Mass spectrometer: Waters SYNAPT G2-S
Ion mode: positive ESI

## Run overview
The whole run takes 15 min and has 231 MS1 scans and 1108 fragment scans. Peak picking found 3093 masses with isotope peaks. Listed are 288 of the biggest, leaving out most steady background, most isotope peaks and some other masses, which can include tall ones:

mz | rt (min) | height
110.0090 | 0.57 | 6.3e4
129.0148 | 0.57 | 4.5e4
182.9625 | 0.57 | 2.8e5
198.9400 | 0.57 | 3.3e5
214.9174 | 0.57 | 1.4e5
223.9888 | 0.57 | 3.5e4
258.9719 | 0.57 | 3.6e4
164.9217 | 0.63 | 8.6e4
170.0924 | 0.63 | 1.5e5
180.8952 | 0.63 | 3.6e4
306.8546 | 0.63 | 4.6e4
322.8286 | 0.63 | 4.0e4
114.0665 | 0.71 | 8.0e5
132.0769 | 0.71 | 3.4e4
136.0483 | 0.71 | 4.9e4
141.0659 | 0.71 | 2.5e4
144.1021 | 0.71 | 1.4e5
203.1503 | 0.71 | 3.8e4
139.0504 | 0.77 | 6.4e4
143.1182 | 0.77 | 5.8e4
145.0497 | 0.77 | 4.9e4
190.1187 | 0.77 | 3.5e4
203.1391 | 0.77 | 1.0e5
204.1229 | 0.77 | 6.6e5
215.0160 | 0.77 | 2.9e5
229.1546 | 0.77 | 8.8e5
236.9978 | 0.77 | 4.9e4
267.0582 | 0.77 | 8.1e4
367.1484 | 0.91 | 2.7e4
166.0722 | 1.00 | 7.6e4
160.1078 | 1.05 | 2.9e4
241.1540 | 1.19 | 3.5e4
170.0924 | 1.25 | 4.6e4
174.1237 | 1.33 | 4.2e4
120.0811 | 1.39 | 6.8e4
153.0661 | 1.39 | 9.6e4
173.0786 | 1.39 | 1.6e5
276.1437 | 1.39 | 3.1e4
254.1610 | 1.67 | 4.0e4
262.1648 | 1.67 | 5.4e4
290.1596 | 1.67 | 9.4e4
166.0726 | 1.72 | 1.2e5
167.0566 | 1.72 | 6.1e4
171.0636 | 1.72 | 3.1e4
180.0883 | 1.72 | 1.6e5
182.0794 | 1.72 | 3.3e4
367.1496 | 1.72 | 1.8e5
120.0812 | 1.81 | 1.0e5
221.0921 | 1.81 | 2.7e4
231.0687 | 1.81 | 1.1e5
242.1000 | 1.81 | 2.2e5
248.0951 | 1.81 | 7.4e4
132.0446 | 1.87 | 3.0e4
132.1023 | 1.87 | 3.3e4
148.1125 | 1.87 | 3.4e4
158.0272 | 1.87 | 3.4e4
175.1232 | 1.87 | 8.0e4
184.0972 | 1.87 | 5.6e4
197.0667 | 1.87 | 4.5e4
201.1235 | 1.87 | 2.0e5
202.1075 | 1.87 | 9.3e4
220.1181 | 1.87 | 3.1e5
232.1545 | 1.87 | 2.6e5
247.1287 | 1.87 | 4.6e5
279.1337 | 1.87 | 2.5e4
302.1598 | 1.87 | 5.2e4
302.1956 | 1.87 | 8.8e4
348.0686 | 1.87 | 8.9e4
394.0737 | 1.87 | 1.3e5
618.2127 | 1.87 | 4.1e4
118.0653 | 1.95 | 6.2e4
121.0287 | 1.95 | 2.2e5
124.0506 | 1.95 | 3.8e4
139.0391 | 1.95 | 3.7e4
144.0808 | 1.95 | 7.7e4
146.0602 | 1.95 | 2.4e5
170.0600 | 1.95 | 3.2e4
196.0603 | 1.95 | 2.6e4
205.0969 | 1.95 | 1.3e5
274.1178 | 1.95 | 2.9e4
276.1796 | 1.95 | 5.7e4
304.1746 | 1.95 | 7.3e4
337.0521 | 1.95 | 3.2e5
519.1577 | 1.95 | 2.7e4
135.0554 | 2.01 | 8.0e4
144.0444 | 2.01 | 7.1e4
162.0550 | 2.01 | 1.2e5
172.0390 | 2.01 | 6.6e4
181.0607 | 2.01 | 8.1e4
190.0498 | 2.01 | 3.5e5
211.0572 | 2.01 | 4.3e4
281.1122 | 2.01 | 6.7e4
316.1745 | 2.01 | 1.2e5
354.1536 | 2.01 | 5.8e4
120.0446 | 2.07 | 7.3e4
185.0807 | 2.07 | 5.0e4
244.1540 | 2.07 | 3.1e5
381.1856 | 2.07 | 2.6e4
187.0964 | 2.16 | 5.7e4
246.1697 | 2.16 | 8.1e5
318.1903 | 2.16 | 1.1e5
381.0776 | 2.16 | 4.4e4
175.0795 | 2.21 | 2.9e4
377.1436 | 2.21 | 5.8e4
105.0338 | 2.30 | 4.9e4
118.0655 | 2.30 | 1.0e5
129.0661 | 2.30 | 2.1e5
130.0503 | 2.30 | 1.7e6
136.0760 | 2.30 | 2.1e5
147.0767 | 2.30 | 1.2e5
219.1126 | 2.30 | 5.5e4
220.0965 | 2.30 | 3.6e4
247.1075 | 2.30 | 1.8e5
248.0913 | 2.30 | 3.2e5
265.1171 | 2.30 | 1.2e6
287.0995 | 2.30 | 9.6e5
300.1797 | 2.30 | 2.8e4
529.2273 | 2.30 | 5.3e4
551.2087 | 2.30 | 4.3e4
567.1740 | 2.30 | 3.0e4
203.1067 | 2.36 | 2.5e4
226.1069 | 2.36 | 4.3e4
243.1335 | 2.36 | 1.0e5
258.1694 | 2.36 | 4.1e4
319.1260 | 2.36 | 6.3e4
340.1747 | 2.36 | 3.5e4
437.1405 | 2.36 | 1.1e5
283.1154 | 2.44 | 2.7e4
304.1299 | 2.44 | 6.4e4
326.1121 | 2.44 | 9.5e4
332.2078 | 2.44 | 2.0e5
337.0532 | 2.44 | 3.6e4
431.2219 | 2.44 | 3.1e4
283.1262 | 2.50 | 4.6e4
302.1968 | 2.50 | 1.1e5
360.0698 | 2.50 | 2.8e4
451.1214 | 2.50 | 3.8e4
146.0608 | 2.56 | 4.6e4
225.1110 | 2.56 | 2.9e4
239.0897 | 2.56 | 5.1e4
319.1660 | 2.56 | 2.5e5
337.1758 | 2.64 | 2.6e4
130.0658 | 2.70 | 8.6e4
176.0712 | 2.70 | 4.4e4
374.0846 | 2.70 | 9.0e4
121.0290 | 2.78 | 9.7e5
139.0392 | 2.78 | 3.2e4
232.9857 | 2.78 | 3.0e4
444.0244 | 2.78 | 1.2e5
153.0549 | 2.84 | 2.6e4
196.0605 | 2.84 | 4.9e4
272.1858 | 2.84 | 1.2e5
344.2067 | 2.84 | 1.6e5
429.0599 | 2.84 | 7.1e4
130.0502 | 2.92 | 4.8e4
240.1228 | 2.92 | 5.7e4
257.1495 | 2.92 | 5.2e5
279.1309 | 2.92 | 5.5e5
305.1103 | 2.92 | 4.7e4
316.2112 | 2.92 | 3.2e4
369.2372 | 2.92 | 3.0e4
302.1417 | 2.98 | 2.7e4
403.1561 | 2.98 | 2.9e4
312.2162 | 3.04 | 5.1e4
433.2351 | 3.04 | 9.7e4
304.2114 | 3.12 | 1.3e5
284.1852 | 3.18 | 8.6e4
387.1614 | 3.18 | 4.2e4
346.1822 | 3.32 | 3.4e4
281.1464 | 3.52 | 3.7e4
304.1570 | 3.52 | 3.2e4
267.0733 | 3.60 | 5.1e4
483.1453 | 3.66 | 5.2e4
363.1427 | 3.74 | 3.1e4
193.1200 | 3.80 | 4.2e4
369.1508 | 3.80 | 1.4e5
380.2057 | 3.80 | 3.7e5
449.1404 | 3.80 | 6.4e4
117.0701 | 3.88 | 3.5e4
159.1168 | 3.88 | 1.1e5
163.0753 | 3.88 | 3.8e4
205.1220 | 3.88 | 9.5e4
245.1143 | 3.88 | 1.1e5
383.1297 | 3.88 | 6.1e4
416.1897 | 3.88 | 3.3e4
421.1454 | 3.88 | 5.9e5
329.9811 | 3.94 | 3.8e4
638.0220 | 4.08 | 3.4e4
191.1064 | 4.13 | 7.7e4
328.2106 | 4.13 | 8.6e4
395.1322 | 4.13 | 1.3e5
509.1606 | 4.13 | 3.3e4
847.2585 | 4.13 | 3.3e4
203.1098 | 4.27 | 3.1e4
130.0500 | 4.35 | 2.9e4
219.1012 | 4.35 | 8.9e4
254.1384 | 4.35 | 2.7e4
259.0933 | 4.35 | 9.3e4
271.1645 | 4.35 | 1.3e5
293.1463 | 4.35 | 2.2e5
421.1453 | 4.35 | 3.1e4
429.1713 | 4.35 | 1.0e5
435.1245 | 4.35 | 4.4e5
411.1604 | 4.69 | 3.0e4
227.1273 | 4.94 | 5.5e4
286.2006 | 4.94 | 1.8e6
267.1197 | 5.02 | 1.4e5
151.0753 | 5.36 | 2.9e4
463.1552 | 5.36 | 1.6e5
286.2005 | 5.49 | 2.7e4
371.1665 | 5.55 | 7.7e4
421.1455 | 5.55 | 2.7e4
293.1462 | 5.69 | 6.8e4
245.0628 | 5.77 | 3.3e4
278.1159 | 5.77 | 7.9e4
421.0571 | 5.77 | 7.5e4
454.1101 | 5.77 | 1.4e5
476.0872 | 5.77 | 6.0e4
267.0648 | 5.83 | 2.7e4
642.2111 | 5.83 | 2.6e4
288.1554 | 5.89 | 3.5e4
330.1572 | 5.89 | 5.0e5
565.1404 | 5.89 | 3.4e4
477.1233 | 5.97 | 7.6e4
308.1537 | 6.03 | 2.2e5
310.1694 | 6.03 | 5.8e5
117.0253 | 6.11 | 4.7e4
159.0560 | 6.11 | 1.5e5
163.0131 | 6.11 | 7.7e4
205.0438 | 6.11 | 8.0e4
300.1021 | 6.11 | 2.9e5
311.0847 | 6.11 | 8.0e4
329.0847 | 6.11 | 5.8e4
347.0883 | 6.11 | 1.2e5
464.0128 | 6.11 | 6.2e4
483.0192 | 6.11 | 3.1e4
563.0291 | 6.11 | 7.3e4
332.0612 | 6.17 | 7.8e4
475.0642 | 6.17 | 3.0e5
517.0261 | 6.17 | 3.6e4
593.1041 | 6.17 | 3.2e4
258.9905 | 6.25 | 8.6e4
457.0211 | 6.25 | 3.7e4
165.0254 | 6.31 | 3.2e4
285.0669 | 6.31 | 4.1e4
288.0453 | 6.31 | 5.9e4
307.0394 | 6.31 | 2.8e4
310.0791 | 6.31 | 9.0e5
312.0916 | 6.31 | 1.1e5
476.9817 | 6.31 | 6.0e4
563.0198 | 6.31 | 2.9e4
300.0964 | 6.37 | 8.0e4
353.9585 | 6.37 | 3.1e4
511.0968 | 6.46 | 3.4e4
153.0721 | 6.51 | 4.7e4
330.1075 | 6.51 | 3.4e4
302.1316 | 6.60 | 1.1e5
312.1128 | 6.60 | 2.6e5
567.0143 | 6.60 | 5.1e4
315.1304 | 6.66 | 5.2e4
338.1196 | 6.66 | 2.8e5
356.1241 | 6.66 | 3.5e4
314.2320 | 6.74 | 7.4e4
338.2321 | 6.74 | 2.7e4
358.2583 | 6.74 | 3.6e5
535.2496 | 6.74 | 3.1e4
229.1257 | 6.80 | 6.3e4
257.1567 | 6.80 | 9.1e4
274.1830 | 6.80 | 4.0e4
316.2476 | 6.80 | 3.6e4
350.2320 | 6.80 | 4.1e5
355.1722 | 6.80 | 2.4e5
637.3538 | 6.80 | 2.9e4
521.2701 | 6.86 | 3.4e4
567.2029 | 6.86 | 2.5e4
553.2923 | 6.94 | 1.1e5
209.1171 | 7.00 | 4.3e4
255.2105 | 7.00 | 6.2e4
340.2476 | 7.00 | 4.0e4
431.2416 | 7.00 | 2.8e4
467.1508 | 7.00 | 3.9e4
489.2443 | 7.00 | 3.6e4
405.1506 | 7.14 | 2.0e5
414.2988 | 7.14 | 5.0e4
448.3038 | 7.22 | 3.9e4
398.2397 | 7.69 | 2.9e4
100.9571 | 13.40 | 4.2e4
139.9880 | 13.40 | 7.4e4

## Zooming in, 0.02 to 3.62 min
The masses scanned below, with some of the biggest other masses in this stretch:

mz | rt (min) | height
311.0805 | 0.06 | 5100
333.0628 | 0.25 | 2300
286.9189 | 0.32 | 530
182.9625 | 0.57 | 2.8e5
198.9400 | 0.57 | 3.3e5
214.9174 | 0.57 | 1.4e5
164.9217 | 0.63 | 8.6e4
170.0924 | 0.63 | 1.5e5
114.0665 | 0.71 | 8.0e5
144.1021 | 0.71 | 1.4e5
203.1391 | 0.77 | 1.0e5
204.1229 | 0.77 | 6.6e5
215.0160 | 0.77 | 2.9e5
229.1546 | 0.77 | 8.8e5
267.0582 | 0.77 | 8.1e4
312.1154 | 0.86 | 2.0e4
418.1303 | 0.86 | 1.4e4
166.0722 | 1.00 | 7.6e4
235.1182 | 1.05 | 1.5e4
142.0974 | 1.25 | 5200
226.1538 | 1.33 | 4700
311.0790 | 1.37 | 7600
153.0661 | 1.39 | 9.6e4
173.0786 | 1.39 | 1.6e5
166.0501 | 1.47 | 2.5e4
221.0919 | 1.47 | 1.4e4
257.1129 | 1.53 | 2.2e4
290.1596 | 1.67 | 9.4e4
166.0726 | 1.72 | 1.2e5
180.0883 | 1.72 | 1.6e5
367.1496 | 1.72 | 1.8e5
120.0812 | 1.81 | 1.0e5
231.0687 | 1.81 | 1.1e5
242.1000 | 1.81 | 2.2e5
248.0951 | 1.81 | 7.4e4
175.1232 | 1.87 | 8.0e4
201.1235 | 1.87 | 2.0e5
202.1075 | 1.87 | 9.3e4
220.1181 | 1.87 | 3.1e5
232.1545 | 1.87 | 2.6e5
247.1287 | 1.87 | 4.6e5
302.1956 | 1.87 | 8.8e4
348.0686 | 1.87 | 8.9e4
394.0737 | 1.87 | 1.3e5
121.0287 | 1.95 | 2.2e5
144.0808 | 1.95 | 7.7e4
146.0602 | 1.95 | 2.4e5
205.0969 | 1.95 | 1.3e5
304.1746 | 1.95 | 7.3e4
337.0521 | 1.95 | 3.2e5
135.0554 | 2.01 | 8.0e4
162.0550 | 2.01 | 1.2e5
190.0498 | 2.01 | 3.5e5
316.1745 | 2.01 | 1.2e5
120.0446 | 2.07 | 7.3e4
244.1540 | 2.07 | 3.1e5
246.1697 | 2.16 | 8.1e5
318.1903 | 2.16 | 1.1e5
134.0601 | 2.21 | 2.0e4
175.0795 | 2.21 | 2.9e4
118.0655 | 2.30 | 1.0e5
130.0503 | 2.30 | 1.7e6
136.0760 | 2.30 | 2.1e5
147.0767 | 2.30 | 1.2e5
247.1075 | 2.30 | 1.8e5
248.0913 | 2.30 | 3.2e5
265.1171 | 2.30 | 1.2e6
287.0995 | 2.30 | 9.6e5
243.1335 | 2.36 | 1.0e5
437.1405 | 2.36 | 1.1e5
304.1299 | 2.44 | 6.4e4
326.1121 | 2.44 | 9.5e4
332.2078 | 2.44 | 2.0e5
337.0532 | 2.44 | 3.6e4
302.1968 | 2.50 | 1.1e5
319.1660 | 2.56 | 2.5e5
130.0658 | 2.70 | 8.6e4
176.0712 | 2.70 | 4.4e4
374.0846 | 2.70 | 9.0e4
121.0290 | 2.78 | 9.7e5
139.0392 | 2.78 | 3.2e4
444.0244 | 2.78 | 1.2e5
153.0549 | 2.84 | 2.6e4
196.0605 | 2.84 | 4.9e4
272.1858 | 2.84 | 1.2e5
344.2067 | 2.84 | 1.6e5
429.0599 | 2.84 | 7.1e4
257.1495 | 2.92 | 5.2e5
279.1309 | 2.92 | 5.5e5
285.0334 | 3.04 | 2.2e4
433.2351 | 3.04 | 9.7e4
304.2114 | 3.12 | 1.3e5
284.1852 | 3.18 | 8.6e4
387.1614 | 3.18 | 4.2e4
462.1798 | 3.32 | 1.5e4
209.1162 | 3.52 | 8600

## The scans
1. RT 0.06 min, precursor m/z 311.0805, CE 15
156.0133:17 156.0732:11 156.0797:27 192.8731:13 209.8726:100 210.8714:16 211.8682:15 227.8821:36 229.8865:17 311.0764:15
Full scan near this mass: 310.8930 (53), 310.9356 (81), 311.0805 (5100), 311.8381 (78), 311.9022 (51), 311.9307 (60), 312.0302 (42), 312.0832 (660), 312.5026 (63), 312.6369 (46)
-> Ion formula probably C12H15N4O4S+. Much of the strong signal is not assigned to this ion.

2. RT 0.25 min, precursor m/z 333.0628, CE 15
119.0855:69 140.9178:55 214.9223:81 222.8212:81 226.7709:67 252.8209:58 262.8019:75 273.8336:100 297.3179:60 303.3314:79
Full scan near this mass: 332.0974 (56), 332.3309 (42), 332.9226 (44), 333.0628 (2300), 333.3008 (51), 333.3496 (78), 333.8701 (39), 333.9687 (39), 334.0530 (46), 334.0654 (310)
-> Ion formula probably C12H14N4NaO4S+. Another ion of the same compound would help confirm this. Much of the strong signal is not assigned to this ion.

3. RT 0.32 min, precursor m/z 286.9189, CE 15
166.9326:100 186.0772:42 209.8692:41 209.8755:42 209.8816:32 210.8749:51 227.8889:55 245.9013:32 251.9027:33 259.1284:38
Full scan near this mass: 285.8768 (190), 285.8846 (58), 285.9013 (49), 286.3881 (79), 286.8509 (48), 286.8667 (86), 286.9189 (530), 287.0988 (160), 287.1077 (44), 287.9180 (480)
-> No annotation. The spectrum may be mixed.

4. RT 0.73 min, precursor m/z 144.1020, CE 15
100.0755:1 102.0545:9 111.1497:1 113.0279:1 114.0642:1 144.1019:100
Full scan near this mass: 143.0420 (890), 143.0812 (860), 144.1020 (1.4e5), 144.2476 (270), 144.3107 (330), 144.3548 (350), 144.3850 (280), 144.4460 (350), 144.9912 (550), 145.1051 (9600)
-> Composition C7H14NO2+; not identified further.
Peak assignments:
m/z 100.0755 C5H10NO+ (loss of C2H4O)
m/z 102.0545 C4H8NO2+ (loss of C3H6)
m/z 144.1019 precursor

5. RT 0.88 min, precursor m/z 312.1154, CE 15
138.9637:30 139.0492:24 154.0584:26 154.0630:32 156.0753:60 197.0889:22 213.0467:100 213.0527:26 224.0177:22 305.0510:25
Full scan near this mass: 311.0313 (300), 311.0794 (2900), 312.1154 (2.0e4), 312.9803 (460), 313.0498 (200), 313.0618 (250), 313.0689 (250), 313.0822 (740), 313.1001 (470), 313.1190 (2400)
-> Unknown.

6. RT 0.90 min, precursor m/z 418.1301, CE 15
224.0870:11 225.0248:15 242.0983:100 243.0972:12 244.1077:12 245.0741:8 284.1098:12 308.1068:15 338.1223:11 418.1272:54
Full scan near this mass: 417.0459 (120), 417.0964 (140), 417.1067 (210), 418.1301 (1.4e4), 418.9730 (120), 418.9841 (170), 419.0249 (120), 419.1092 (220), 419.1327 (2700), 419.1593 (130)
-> Candidate ion formulas, none certain: C12H24N3O13+ 0.10. Mass differences fit C6H8O6 to 242.0983.

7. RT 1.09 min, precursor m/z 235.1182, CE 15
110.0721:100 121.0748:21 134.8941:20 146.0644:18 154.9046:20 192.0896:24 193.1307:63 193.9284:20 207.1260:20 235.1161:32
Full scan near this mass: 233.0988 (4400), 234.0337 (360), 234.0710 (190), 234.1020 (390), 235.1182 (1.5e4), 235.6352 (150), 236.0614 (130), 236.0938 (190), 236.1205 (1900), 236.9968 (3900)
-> Composition C11H15N4O2+; not identified further. A better scan would help confirm this.

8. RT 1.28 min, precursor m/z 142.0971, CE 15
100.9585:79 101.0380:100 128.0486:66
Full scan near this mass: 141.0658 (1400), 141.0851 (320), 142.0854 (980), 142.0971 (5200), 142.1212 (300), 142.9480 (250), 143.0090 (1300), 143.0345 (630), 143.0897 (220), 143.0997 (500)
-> Ion formula probably C6H12N3O+. Much of the strong signal is not assigned to this ion.

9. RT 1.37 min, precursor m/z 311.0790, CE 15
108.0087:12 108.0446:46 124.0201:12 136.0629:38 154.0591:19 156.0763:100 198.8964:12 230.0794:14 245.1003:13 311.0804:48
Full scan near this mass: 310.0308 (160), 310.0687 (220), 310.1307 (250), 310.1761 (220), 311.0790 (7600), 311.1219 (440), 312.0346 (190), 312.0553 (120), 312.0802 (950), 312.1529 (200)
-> Tentatively Sulfadimethoxine, COc1cc(NS(=O)(=O)c2ccc(N)cc2)nc(OC)n1 (C12H14N4O4S, [M+H]+).
Peak assignments:
m/z 108.0446 C6H6NO+
m/z 156.0763 C6H10N3O2+
m/z 311.0804 precursor
Candidates for C12H14N4O4S [M+H]+, with the chance of each:
Sulfadimethoxine, COc1cc(NS(=O)(=O)c2ccc(N)cc2)nc(OC)n1 (61%)
Sulfadoxine, COc1ncnc(NS(=O)(=O)c2ccc(N)cc2)c1OC (11%)
sulphamoprine, COc1cc(OC)nc(NS(=O)(=O)c2ccc(N)cc2)n1 (5%)
none of these (23%)

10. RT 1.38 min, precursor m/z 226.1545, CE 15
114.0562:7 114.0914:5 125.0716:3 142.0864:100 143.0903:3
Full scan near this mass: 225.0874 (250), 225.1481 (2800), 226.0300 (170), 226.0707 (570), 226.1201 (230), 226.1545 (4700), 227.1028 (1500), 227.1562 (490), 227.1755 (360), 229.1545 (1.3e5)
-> Ion formula probably C11H20N3O2+.
Peak assignments:
m/z 114.0562 C5H8NO2+
m/z 114.0914 C6H12NO+
m/z 142.0864 C7H12NO2+ (loss of C4H8N2)

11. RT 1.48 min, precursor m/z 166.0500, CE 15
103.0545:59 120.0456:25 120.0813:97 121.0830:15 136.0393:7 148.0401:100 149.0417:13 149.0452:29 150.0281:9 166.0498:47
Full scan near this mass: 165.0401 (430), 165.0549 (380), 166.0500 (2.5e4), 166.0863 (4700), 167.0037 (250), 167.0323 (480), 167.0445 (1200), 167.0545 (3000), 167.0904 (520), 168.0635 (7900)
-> Composition C8H8NO3+; not identified further.

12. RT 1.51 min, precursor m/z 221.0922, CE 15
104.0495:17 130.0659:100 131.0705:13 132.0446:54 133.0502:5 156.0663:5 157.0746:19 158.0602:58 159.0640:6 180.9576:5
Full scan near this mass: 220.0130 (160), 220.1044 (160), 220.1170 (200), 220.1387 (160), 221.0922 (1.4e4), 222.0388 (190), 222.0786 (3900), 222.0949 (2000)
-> Likely formula C11H12N2O3 ([M+H]+, ion C11H13N2O3+). Likely class: Indoles and derivatives.
Peak assignments:
m/z 104.0495 C7H6N+
m/z 130.0659 C9H8N+ (loss of C2H5NO3)
m/z 132.0446 C8H6NO+ (loss of C3H7NO2)
m/z 156.0663 C7H10NO3+ (loss of C4H3N)
m/z 158.0602 C10H8NO+ (loss of CH5NO2)
Candidates for C11H12N2O3 [M+H]+, with the chance of each:
Oxindolylalanine, NC(CC1C(=O)Nc2ccccc21)C(=O)O (39%)
2-amino-3-(3-hydroxyindol-3-yl)propanoic acid, NC(CC1(O)C=Nc2ccccc21)C(=O)O (5%)
2-(3-amino-2-oxo-3,4-dihydro-1H-quinolin-4-yl)acetic acid, NC1C(=O)Nc2ccccc2C1CC(=O)O (4%)
NC1CC2(O)C(O)c3ccccc3N2C1=O (in silico) (3%)
none of these (49%)

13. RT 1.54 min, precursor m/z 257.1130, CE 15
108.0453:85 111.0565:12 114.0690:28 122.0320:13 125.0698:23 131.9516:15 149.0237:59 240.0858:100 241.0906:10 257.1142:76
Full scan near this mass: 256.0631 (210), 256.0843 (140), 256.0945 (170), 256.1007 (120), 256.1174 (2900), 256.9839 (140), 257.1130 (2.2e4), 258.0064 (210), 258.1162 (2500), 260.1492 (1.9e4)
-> Ion formula probably C11H17N2O5+.
Peak assignments:
m/z 108.0453 C6H6NO+
m/z 111.0565 C5H7N2O+
m/z 125.0698 C6H9N2O+
m/z 149.0237 C8H5O3+
m/z 240.0858 C11H14NO5+ (loss of NH3)
m/z 257.1142 precursor
Candidates for C11H16N2O5 [M+H]+, with the chance of each:
1-(beta-Ribofuranosyl)-1,4-dihydronicotinamide, NC(=O)C1=CN(C2OC(CO)C(O)C2O)C=CC1 (44%)
NC(=O)C1=CN(C2OC(CO)C(O)C2O)CC=C1 (5%)
none of these (51%)

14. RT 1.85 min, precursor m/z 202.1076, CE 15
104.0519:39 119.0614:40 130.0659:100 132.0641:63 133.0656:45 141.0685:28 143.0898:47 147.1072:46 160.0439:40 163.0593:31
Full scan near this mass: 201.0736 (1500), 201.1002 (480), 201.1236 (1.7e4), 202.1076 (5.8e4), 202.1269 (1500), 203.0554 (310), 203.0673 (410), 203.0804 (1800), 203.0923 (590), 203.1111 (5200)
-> Composition C9H16NO4+; not identified further. Another ion of the same compound would help confirm this. Much of the strong signal is not assigned to this ion.

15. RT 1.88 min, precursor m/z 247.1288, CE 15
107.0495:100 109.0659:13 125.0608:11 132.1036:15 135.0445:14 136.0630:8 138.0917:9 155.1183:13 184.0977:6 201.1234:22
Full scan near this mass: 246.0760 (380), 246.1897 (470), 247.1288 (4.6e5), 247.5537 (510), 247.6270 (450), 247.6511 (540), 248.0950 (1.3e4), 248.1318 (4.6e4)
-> Ion formula probably C10H19N2O5+.
Peak assignments:
m/z 107.0495 C7H7O+
m/z 109.0659 C7H9O+
m/z 125.0608 C7H9O2+
m/z 135.0445 C8H7O2+
m/z 138.0917 C8H12NO+
m/z 155.1183 C8H15N2O+ (loss of C2H4O4)
m/z 184.0977 C9H14NO3+ (loss of CH5NO2)
m/z 201.1234 C9H17N2O3+ (loss of CH2O2)

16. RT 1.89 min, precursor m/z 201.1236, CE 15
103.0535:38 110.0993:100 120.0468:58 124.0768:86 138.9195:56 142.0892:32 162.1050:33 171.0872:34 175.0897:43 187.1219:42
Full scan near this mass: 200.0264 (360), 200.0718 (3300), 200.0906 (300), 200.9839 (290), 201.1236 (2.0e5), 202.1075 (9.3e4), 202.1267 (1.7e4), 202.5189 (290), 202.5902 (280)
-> Comes out with scan 15, which has this ion among its fragments, so it may be a piece formed before the scan. Without that clue: By mass alone: 124.0768 C7H10NO+.

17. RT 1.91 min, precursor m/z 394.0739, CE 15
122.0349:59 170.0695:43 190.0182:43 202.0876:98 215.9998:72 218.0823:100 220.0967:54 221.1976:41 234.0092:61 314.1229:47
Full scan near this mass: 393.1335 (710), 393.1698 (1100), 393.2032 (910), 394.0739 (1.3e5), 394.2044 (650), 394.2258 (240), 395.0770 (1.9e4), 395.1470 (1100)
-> Likely formula C15H17NO10 ([M+Na]+, ion C15H17NNaO10+). A better scan would help confirm this.
Peak assignments:
m/z 202.0876 C12H12NO2+
m/z 218.0823 C12H12NO3+
m/z 220.0967 C12H14NO3+
Candidates for C15H17NO10 [M+Na]+, with the chance of each:
O=C(O)CNC(=O)c1ccccc1OC1OC(C(=O)O)C(O)C(O)C1O (18%)
salicyluric beta-glucuronide, O=C(CNC(=O)c1ccccc1O)OC1OC(C(=O)O)C(O)C(O)C1O (3%)
none of these (79%)

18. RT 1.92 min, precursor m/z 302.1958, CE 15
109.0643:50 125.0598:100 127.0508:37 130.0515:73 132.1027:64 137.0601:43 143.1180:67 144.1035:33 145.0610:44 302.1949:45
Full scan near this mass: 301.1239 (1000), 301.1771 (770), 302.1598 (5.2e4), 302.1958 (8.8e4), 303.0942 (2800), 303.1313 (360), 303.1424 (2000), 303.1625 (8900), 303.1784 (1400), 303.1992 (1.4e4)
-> Ion formula probably C15H28NO5+. A better scan would help confirm this.
Peak assignments:
m/z 109.0643 C7H9O+
m/z 125.0598 C7H9O2+
m/z 132.1027 C6H14NO2+
m/z 137.0601 C8H9O2+
m/z 144.1035 C7H14NO2+
m/z 302.1949 precursor

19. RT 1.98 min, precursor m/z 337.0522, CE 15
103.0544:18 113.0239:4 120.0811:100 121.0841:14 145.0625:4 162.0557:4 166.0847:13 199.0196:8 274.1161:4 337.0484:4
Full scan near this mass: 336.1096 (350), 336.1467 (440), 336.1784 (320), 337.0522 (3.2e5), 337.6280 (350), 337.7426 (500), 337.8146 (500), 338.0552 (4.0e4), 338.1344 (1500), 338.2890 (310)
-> By mass alone: 120.0811 C8H10N+, 103.0544 C8H7+. Often a marker: 120.0811 (phenylalanine immonium); isomers are possible.

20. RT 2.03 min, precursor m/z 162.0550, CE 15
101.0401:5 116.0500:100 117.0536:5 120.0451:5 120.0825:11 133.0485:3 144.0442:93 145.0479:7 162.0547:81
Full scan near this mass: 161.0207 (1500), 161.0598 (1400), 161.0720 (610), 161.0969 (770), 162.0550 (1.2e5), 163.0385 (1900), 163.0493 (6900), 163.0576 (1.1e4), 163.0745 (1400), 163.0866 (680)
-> Composition C9H8NO2+; not identified further. May be an in-source fragment.
Peak assignments:
m/z 101.0401 C8H5+ (loss of CH3NO2)
m/z 116.0500 C8H6N+ (loss of CH2O2)
m/z 120.0451 C7H6NO+ (loss of C2H2O)
m/z 144.0442 C9H6NO+ (loss of H2O)
m/z 162.0547 precursor

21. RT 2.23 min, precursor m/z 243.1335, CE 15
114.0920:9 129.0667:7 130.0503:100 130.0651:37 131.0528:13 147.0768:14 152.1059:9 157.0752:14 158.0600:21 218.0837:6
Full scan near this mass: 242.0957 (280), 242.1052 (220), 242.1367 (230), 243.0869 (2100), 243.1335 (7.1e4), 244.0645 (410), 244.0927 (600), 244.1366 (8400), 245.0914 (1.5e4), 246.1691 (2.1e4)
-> Likely formula C11H18N2O4 ([M+H]+, ion C11H19N2O4+). Likely class: Carboxylic acids and derivatives.
Peak assignments:
m/z 114.0920 C6H12NO+
m/z 129.0667 C5H9N2O2+
m/z 130.0503 C5H8NO3+
m/z 130.0651 C9H8N+
m/z 147.0768 C5H11N2O3+ (loss of C6H8O)
m/z 152.1059 C9H14NO+ (loss of C2H5NO3)
m/z 157.0752 C10H9N2+
m/z 158.0600 C10H8NO+
Candidates for C11H18N2O4 [M+H]+, with the chance of each:
C=CCCCC(=O)NC(CCC(N)=O)C(=O)O (in silico) (16%)
none of these (84%)

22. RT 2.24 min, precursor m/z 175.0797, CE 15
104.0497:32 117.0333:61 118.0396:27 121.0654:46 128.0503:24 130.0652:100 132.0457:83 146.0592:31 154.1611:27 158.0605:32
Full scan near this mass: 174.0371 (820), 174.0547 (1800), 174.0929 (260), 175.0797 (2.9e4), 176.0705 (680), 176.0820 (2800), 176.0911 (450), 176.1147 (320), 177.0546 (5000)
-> No confident match or formula.

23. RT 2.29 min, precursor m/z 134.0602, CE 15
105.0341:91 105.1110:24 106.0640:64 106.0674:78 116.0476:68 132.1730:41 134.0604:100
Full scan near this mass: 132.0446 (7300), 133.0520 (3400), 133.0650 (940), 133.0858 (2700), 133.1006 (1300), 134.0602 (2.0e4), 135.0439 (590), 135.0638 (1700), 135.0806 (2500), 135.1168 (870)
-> Tentatively 2-Oxindole, O=C1Cc2ccccc2N1 (C8H7NO, [M+H]+).

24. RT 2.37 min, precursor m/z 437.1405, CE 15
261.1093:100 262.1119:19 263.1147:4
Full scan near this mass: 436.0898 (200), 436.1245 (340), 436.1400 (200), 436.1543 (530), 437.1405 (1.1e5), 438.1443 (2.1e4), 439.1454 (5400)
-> Composition C19H26NaO10+; not identified further. A better scan would help confirm this.
Peak assignments:
m/z 261.1093 C13H18NaO4+

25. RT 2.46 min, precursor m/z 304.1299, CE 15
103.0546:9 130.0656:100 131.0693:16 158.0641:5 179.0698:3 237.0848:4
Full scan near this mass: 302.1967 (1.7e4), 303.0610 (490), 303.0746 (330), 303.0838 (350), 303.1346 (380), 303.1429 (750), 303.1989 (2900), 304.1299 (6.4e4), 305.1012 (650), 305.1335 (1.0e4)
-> Likely formula C15H17N3O4 ([M+H]+, ion C15H18N3O4+). Likely class: Carboxylic acids and derivatives.
Peak assignments:
m/z 103.0546 C8H7+
m/z 130.0656 C9H8N+
Candidates for C15H17N3O4 [M+H]+, with the chance of each:
indol-3-ylacetylglutamine, NC(=O)CCC(NC(=O)Cc1c[nH]c2ccccc12)C(=O)O (20%)
NC(=O)C(CCC(=O)O)NC(=O)Cc1c[nH]c2ccccc12 (in silico) (3%)
none of these (77%)

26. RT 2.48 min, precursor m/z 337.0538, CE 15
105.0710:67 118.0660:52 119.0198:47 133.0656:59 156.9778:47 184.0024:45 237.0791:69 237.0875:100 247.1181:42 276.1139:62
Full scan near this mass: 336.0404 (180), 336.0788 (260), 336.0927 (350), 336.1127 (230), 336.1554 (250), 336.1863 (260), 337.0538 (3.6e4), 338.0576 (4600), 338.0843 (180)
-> By mass alone: 118.0660 C8H8N+, 105.0710 C8H9+.

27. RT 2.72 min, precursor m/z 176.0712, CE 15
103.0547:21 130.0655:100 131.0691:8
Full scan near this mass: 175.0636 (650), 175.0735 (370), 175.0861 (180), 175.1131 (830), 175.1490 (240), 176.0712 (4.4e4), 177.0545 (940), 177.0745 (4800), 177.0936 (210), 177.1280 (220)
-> Likely formula C10H9NO2 ([M+H]+, ion C10H10NO2+). Likely class: Indoles and derivatives.
Peak assignments:
m/z 103.0547 C8H7+ (loss of C2H3NO2)
m/z 130.0655 C9H8N+ (loss of CH2O2)
Candidates for C10H9NO2 [M+H]+, with the chance of each:
Indole-3-acetic acid, O=C(O)Cc1c[nH]c2ccccc12 (35%)
none of these (65%)

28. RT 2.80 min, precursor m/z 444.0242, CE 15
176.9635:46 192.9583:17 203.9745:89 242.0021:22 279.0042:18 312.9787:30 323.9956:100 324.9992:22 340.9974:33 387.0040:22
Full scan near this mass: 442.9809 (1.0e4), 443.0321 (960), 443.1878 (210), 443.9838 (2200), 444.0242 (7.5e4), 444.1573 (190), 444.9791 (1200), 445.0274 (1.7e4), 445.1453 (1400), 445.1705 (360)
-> Not annotated.

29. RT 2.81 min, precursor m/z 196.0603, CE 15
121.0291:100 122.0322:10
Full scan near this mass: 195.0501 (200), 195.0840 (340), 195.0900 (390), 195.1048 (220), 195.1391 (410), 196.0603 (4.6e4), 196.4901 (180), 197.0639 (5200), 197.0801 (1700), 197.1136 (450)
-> Composition C9H10NO4+; not identified further.
Peak assignments:
m/z 121.0291 C7H5O2+ (loss of C2H5NO2)

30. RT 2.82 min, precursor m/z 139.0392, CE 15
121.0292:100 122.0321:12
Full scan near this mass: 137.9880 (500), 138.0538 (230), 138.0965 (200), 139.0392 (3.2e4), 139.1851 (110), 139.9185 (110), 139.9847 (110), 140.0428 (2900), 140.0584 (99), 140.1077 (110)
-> Tentatively Salicylic acid, O=C(O)c1ccccc1O (C7H6O3, [M+H]+).
Peak assignments:
m/z 121.0292 C7H5O2+ (loss of H2O)
Candidates for C7H6O3 [M+H]+, with the chance of each:
Salicylic acid, O=C(O)c1ccccc1O (68%)
4-oxocyclohexa-2,5-diene-1-carboxylic acid, O=C1C=CC(C(=O)O)C=C1 (7%)
none of these (25%)

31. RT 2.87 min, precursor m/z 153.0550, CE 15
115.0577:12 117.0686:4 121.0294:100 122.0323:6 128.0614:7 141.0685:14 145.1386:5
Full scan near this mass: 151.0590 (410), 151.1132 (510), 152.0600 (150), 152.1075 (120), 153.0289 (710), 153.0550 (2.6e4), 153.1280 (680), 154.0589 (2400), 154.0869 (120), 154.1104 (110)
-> Candidate ion formulas, none certain: C8H9O3+ 0.66. Mass differences fit CH4O to 121.0294.

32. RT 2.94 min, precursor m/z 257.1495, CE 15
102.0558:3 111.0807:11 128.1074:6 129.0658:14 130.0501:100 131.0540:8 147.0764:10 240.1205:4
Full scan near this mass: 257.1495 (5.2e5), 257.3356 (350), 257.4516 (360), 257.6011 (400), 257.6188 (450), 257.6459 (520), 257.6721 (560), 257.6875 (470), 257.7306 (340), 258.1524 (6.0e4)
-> Likely formula C12H20N2O4 ([M+H]+, ion C12H21N2O4+). Likely class: Carboxylic acids and derivatives.
Peak assignments:
m/z 111.0807 C7H11O+
m/z 128.1074 C7H14NO+
m/z 129.0658 C5H9N2O2+
m/z 130.0501 C5H8NO3+
m/z 147.0764 C5H11N2O3+
Candidates for C12H20N2O4 [M+H]+, with the chance of each:
C=CCCCCC(=O)NC(CCC(N)=O)C(=O)O (in silico) (8%)
N(2)-[(2E)-3-methylhex-2-enoyl]-glutamine, CCCC(C)=CC(=O)NC(CCC(N)=O)C(=O)O (3%)
none of these (89%)

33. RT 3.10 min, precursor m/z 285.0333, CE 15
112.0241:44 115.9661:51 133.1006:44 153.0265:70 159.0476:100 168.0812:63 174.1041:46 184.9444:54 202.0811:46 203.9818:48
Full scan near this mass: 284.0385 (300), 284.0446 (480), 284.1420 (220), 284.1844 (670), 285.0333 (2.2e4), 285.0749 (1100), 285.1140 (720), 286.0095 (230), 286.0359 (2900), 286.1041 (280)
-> Not annotated.

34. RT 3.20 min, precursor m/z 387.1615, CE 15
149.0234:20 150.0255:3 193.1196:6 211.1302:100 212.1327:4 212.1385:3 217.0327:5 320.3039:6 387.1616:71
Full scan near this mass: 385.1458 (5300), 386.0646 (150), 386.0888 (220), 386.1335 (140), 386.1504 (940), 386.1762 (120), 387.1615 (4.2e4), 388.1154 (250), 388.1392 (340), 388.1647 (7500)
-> Likely formula C16H28O9 ([M+Na]+, ion C16H28NaO9+).
Peak assignments:
m/z 149.0234 C8H5O3+
m/z 193.1196 C10H18NaO2+
m/z 211.1302 C10H20NaO3+
m/z 387.1616 precursor

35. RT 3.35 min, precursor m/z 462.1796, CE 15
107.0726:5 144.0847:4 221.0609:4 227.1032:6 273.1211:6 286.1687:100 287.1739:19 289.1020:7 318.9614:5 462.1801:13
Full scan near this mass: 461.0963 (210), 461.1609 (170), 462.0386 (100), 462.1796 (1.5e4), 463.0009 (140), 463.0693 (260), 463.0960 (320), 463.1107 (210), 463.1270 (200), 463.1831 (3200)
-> Unassigned.

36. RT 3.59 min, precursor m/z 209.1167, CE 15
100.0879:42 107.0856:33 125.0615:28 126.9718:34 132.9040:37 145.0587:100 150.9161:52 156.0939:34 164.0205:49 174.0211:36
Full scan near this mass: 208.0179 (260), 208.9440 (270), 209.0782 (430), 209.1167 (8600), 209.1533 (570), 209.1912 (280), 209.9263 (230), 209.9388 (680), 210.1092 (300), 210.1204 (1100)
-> Ion formula probably C12H17O3+. Much of the strong signal is not assigned to this ion.

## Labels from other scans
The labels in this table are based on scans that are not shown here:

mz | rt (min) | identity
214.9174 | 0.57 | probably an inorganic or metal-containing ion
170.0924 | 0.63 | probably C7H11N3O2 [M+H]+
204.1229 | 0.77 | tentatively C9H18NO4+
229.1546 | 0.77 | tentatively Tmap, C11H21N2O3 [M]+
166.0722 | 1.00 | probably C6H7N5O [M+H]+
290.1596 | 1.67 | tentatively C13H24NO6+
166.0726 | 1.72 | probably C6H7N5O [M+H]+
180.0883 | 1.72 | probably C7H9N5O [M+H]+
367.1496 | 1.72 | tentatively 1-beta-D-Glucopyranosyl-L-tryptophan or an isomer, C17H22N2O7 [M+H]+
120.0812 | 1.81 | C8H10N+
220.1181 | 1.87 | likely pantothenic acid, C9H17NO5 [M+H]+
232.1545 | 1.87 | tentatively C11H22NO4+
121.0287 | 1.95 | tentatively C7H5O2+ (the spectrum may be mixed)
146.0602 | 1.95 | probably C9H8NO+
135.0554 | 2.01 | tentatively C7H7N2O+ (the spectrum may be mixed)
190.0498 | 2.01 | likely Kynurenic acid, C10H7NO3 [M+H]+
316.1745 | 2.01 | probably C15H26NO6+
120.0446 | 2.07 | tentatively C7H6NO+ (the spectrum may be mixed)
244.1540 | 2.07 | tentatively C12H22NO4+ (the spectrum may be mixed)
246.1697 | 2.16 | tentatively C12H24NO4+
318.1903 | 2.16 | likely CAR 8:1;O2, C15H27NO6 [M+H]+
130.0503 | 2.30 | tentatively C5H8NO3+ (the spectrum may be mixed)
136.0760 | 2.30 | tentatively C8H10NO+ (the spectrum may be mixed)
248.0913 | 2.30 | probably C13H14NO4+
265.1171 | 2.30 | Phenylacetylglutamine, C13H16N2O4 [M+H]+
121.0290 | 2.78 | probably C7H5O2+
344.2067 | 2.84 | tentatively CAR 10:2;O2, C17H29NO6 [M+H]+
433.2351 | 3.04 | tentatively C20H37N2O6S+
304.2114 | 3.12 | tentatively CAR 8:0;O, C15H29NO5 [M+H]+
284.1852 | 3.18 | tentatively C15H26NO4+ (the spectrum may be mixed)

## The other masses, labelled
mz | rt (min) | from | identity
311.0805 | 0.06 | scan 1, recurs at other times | tentatively C12H15N4O4S+ (the spectrum may be mixed) (perhaps background, or a peak's tail)
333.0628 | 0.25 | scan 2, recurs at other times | tentatively C12H14N4NaO4S+ (the spectrum may be mixed) (perhaps background, or a peak's tail)
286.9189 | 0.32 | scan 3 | unknown
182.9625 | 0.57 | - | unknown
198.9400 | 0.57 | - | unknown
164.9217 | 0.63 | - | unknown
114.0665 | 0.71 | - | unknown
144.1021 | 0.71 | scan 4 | C7H14NO2+
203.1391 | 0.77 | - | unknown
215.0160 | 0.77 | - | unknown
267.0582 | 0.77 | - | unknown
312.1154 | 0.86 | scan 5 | unknown
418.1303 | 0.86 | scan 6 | unknown
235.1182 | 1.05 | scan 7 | probably C11H15N4O2+
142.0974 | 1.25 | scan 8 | tentatively C6H12N3O+ (the spectrum may be mixed)
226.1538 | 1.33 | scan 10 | tentatively C11H20N3O2+
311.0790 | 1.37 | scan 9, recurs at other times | tentatively Sulfadimethoxine, C12H14N4O4S [M+H]+, often an added standard (perhaps background, or a peak's tail)
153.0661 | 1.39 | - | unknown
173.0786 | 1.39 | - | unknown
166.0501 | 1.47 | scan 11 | probably C8H8NO3+
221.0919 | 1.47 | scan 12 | probably C11H12N2O3 [M+H]+
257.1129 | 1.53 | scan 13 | tentatively C11H17N2O5+
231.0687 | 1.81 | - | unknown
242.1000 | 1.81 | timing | probably [M+Na]+ of the molecule that gives 220.1181 (likely pantothenic acid)
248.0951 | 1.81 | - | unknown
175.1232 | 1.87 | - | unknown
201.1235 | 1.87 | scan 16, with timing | probably an in-source fragment of the molecule that gives 247.1287 (tentatively C10H19N2O5+)
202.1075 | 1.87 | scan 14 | probably C9H16NO4+ (the spectrum may be mixed)
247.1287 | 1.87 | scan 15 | tentatively C10H19N2O5+
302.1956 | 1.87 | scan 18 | tentatively C15H28NO5+
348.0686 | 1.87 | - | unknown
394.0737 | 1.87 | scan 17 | probably C15H17NO10 [M+Na]+
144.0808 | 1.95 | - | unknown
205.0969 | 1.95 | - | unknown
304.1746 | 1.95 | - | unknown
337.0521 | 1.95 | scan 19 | unknown
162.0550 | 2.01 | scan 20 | C9H8NO2+
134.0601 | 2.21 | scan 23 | tentatively 2-Oxindole, C8H7NO [M+H]+
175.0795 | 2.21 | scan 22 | unknown
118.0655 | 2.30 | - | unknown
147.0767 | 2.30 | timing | probably an in-source fragment of the molecule that gives 243.1335 (C11H18N2O4)
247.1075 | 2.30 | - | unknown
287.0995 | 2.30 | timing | probably [M+Na]+ of the molecule that gives 265.1171 (Phenylacetylglutamine)
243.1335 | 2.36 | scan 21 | probably C11H18N2O4 [M+H]+
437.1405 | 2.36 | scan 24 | probably C19H26NaO10+
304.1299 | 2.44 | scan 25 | probably C15H17N3O4 [M+H]+
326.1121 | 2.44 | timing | probably [M+Na]+ of the molecule that gives 304.1299 (C15H17N3O4)
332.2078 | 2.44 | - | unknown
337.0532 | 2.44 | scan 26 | unknown
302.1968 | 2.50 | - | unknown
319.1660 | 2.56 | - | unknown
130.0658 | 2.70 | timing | probably an in-source fragment of the molecule that gives 176.0712 (C10H9NO2)
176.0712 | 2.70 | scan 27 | probably C10H9NO2 [M+H]+
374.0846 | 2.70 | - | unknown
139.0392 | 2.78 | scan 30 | tentatively Salicylic acid, C7H6O3 [M+H]+
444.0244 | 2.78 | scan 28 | unknown
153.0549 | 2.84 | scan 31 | unknown
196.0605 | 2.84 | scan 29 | C9H10NO4+
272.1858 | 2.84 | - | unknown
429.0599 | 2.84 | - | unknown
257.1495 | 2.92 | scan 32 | probably C12H20N2O4 [M+H]+
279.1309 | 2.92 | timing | probably [M+Na]+ of the molecule that gives 257.1495 (C12H20N2O4)
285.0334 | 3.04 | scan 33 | unknown
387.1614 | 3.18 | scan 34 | probably C16H28O9 [M+Na]+
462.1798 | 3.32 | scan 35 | unknown
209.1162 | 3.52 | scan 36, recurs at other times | tentatively C12H17O3+ (the spectrum may be mixed) (perhaps background, or a peak's tail)

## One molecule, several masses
- At 1.87 min, 2 masses probably come from one molecule, likely pantothenic acid (C9H17NO5): 220.1181 [M+H]+ and 242.1000 [M+Na]+.
- At 2.30 min, 2 masses probably come from one molecule, Phenylacetylglutamine (C13H16N2O4): 265.1171 [M+H]+ and 287.0995 [M+Na]+.
- At 2.36 min, 2 masses probably come from one molecule, C11H18N2O4: 243.1335 [M+H]+ and 147.0767 fragment.
- At 2.44 min, 2 masses probably come from one molecule, C15H17N3O4: 304.1299 [M+H]+ and 326.1121 [M+Na]+.
- At 2.70 min, 2 masses probably come from one molecule, C10H9NO2: 176.0712 [M+H]+ and 130.0658 fragment.
- At 2.92 min, 2 masses probably come from one molecule, C12H20N2O4: 257.1495 [M+H]+ and 279.1309 [M+Na]+.